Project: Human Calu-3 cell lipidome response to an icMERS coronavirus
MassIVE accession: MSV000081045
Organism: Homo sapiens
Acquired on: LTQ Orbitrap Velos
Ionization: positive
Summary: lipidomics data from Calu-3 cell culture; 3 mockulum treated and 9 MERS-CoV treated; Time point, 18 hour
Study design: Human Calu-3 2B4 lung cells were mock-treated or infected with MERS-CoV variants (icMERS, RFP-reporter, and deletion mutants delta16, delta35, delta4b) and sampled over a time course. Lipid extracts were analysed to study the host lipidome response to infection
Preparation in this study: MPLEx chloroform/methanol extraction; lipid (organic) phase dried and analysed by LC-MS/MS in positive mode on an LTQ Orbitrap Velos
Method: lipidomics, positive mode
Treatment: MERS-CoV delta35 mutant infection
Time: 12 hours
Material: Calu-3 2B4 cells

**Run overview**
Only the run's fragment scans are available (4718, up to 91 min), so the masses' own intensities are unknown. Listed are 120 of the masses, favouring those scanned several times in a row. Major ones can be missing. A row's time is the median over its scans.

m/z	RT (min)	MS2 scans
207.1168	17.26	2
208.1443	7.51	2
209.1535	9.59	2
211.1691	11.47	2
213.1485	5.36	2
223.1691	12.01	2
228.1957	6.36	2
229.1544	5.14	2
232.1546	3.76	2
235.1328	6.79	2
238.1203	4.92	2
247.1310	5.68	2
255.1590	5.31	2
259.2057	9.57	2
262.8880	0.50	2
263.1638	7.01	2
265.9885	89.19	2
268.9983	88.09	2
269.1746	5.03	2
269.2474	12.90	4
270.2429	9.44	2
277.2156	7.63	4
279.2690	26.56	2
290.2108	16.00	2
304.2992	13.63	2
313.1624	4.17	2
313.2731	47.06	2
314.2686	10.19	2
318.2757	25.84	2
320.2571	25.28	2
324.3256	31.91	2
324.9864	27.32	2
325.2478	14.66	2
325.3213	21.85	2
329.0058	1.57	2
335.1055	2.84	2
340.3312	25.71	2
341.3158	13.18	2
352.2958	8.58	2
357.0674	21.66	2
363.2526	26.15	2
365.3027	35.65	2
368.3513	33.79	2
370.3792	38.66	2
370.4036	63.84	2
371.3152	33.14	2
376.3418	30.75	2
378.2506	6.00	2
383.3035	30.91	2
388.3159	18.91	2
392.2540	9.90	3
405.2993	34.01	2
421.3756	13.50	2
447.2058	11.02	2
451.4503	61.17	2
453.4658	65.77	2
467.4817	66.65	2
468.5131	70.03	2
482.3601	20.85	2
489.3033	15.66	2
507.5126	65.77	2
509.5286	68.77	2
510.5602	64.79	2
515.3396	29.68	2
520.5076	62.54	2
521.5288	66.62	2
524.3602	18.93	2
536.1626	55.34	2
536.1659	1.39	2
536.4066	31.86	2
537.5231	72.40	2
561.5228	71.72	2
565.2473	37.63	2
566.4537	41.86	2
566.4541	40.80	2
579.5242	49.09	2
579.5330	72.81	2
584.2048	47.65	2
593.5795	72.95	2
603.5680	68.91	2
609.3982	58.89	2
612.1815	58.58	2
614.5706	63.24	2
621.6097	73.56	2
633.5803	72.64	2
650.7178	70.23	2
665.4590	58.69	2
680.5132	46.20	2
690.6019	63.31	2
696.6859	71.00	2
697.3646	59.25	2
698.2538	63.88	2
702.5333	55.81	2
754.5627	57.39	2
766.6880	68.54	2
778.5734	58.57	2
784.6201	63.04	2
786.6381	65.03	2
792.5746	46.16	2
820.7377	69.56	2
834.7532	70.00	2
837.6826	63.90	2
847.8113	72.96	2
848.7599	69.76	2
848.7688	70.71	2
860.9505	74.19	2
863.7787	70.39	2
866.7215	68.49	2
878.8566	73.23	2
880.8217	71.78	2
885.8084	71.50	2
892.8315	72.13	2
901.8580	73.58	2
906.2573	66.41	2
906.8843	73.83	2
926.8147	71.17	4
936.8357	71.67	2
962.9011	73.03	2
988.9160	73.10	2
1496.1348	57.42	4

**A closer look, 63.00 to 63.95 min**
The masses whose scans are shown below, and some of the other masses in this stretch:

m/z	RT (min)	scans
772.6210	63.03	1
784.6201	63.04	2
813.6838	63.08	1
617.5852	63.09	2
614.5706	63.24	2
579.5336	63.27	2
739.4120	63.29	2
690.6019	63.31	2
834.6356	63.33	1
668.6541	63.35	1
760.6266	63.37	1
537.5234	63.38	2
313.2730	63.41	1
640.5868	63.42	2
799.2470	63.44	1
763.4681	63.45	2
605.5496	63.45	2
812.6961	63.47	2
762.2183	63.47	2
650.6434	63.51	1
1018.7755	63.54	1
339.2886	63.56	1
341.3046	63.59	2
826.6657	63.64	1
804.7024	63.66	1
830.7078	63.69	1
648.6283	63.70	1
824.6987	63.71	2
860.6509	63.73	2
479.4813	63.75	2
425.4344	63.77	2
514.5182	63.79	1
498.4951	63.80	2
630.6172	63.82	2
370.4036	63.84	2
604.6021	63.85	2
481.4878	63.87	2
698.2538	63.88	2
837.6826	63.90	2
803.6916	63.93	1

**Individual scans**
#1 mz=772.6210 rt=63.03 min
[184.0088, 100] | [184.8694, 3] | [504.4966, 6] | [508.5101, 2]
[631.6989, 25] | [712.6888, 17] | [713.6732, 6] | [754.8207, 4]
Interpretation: Tentative composition C44H87NO7P+. A better scan would help confirm this.

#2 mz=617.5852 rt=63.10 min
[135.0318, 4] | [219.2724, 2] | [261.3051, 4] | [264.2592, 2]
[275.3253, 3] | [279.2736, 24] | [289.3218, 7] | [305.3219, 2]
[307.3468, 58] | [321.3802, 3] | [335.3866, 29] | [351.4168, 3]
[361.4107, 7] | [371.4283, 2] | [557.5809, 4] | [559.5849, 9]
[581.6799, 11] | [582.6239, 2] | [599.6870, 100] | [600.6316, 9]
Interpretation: Tentative composition C41H77O3+. A better scan would help confirm this. Much of the strong signal is not assigned to this ion.

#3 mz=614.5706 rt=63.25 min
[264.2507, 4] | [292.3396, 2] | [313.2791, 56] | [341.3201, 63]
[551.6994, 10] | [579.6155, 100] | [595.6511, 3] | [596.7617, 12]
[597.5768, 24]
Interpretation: Tentative composition C37H76NO5+. A better scan would help confirm this. Much of the strong signal is not assigned to this ion.

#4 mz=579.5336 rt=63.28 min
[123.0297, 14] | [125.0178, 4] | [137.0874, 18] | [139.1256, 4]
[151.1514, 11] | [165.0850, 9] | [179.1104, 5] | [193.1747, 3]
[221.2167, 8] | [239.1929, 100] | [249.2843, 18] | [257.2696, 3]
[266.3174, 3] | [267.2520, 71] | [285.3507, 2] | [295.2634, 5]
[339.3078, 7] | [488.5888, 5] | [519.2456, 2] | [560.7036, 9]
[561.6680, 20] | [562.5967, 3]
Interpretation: Ion formula C37H71O4+; adduct and structure open. A better scan would help confirm this.

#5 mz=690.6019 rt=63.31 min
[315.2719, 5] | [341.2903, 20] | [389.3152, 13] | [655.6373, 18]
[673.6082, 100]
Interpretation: Ion formula C43H80NO5+; adduct and structure open. A better scan would help confirm this. Much of the strong signal is not assigned to this ion.

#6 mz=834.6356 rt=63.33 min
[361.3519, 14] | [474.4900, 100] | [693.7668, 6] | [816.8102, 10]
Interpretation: Tentative composition C49H89NO7P+.

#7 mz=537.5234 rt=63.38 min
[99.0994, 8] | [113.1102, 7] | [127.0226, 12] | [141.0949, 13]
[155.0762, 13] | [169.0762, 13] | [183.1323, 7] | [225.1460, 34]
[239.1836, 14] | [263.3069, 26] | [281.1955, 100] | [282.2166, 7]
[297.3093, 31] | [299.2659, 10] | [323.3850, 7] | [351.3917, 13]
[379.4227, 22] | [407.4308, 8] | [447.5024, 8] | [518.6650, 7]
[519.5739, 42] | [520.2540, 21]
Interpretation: Tentative composition C35H69O3+. This ion alone may not settle the call. Much of the strong signal is not assigned to this ion.

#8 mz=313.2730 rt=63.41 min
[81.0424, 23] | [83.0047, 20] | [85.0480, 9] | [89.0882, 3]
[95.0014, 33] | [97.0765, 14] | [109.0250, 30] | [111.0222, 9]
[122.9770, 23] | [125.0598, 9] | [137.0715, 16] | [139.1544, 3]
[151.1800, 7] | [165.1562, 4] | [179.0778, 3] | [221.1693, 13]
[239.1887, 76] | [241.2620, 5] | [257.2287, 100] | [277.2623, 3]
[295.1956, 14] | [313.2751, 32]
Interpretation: Tentative composition C19H37O3+. A better scan would help confirm this. Much of the strong signal is not assigned to this ion.

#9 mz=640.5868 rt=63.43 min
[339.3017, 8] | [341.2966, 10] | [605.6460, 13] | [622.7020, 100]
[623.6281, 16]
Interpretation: Tentative composition C39H78NO5+. A better scan would help confirm this. Much of the strong signal is not assigned to this ion.

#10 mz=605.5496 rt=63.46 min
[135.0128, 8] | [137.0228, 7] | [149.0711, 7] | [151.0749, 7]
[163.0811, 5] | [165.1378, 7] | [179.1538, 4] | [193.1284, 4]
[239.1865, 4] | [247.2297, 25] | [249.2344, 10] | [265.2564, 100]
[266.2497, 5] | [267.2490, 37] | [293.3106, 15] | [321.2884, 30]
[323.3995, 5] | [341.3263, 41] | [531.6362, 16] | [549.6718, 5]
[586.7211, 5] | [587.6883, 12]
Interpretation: Tentative composition C39H73O4+.

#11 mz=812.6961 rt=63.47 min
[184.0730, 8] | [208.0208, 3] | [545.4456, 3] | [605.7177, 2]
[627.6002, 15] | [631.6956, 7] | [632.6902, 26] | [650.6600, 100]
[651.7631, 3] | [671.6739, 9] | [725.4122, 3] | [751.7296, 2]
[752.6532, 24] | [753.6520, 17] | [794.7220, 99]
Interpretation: Ion formula C48H94NO8+; adduct and structure open. A better scan would help confirm this.

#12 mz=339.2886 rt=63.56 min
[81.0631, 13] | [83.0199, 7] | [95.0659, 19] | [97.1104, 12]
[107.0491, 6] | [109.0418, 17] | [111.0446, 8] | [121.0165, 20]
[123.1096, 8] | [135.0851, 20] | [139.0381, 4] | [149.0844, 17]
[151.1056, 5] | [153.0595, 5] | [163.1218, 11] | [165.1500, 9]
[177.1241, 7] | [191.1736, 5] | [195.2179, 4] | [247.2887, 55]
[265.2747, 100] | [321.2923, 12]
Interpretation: Ion formula C21H39O3+; adduct and structure open. A better scan would help confirm this. Much of the strong signal is not assigned to this ion.

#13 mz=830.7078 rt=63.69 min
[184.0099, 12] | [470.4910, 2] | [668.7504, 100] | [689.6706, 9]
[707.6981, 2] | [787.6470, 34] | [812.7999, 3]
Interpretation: Ion formula C48H96NO9+; adduct and structure open. A better scan would help confirm this. Much of the strong signal is not assigned to this ion.

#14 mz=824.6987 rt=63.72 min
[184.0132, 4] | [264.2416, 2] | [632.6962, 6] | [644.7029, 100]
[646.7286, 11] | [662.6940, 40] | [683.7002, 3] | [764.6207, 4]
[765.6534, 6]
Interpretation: Tentative composition C49H94NO8+. A better scan would help confirm this.

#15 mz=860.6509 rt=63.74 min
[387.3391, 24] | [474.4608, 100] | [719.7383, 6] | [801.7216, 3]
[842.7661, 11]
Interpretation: Ion formula C51H91NO7P+; adduct and structure open. A better scan would help confirm this.

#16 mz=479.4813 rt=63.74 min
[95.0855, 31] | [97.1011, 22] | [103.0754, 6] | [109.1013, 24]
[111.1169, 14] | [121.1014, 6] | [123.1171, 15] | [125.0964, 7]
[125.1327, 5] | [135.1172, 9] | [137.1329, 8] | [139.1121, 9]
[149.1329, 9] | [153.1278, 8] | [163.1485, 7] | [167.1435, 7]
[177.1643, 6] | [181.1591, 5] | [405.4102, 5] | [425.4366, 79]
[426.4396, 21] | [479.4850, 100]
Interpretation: Tentative composition C32H63O2+.
Annotated peaks:
  m/z 479.4850 C32H63O2+ precursor
  m/z 425.4366 C28H57O2+ (loss of C4H6)
  m/z 405.4102 C28H53O+ (loss of C4H10O)
  m/z 181.1591 C12H21O+
  m/z 177.1643 C13H21+
  m/z 167.1435 C11H19O+
  m/z 163.1485 C12H19+
  m/z 153.1278 C10H17O+
  m/z 149.1329 C11H17+
  m/z 139.1121 C9H15O+
  m/z 137.1329 C10H17+
  m/z 135.1172 C10H15+
  m/z 125.1327 C9H17+
  m/z 125.0964 C8H13O+
  m/z 123.1171 C9H15+
  m/z 121.1014 C9H13+
  m/z 111.1169 C8H15+
  m/z 109.1013 C8H13+
  m/z 103.0754 C5H11O2+
  m/z 97.1011 C7H13+
  m/z 95.0855 C7H11+

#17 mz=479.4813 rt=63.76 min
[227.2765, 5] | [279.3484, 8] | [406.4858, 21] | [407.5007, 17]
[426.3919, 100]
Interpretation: Tentative composition C32H63O2+. A better scan would help confirm this. Much of the strong signal is not assigned to this ion.

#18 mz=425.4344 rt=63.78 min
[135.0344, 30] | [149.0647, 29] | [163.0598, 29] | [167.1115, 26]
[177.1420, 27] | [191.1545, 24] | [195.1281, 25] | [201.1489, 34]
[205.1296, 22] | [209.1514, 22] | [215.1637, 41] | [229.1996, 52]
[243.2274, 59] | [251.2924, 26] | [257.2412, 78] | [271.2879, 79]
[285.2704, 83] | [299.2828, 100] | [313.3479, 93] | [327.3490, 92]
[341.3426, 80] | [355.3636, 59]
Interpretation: Tentative composition C28H57O2+. Much of the strong signal is not assigned to this ion.

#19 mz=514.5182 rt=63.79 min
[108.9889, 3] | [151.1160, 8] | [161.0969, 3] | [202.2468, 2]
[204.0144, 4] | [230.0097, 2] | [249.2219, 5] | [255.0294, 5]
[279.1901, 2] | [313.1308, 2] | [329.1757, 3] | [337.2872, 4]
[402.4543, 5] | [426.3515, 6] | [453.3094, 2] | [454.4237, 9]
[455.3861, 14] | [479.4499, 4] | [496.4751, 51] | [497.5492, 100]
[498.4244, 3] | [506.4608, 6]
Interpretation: Tentative composition C32H68NO3+. A better scan would help confirm this. Much of the strong signal is not assigned to this ion.

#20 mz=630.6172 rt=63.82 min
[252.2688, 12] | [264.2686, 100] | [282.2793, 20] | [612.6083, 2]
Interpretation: Tentatively the lipid Cer 42:2;O2 (C42H81NO3, [M+H-H2O]+).
Annotated peaks:
  m/z 282.2793 C18H36NO+
  m/z 264.2686 C18H34N+
  m/z 252.2688 C17H34N+

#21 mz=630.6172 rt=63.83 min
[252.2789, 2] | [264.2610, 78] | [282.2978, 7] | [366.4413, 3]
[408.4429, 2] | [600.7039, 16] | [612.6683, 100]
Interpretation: Tentative composition C42H80NO2+. Much of the strong signal is not assigned to this ion.

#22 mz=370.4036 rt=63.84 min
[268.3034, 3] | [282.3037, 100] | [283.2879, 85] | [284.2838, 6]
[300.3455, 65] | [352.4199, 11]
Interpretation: Ion formula C24H52NO+; adduct and structure open. A better scan would help confirm this. Much of the strong signal is not assigned to this ion.

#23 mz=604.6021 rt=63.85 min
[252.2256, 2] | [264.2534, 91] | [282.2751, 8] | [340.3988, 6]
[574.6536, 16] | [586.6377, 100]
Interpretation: Ion formula C40H78NO2+; adduct and structure open. A better scan would help confirm this. Much of the strong signal is not assigned to this ion.

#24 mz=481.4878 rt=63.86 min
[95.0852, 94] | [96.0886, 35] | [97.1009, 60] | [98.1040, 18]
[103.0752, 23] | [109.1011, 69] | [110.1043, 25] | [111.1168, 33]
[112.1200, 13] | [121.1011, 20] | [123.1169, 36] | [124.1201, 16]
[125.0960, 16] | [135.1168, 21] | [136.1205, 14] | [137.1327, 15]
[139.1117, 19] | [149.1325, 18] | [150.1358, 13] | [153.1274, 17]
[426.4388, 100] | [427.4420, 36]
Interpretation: Small ions: 153.1274 C10H17O+, 149.1325 C11H17+, 139.1117 C9H15O+, 137.1327 C10H17+, 135.1168 C10H15+, 125.0960 C8H13O+, 123.1169 C9H15+, 121.1011 C9H13+, 111.1168 C8H15+, 109.1011 C8H13+, 103.0752 C5H11O2+, 97.1009 C7H13+, 95.0852 C7H11+. No formula scored well. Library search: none.

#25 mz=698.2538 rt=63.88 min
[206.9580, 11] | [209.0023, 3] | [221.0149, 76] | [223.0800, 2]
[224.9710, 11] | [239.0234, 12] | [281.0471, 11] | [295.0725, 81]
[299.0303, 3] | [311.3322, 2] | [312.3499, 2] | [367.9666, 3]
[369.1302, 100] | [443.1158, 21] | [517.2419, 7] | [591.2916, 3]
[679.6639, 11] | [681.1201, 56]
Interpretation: Reads as siloxane background ion. A better scan would help confirm this.

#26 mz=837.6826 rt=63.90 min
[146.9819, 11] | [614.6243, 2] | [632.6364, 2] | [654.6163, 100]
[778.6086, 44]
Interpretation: Probably SM 42:1;O2, C47H95N2O6P, as [M+Na]+.
Annotated peaks:
  m/z 778.6086 C44H86NNaO6P+ (loss of C3H9N)
  m/z 146.9819 C2H5NaO4P+

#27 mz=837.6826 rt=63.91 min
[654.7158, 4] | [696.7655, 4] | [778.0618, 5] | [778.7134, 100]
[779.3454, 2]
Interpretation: Tentative composition C47H95N2NaO6P+. A better scan would help confirm this.

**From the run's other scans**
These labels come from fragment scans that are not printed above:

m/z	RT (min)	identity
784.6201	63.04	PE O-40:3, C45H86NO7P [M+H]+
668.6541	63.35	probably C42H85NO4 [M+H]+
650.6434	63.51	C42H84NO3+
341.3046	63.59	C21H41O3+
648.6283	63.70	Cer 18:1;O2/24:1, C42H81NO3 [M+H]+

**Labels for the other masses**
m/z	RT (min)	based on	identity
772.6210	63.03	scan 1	tentatively C44H87NO7P+
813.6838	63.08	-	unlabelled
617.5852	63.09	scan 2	tentatively C41H77O3+ (the spectrum may be mixed)
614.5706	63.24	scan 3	tentatively C37H76NO5+ (the spectrum may be mixed)
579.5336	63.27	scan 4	probably C37H71O4+
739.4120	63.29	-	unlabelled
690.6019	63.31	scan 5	probably C43H80NO5+ (the spectrum may be mixed)
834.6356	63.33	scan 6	tentatively C49H89NO7P+
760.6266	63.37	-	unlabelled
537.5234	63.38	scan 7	tentatively C35H69O3+ (the spectrum may be mixed)
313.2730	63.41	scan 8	tentatively C19H37O3+ (the spectrum may be mixed)
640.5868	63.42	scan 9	tentatively C39H78NO5+ (the spectrum may be mixed)
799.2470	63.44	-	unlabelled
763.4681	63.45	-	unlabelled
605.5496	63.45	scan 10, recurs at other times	tentatively C39H73O4+ (perhaps background, or a peak's tail)
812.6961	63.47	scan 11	probably C48H94NO8+
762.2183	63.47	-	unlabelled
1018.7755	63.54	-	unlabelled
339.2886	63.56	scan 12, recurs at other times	probably C21H39O3+ (the spectrum may be mixed) (perhaps background, or a peak's tail)
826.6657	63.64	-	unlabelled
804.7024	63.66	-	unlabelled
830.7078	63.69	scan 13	probably C48H96NO9+ (the spectrum may be mixed)
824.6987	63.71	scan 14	tentatively C49H94NO8+
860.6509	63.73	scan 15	probably C51H91NO7P+
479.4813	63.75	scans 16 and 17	tentatively C32H63O2+
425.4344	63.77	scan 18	tentatively C28H57O2+ (the spectrum may be mixed)
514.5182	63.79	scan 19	tentatively C32H68NO3+ (the spectrum may be mixed)
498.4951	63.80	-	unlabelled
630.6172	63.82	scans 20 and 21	tentatively Cer 42:2;O2, C42H81NO3 [M+H-H2O]+
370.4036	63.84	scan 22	probably C24H52NO+ (the spectrum may be mixed)
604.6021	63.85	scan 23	probably C40H78NO2+ (the spectrum may be mixed)
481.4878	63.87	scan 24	unlabelled
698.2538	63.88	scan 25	probably a siloxane background ion
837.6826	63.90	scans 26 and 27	likely SM 42:1;O2, C47H95N2O6P [M+Na]+
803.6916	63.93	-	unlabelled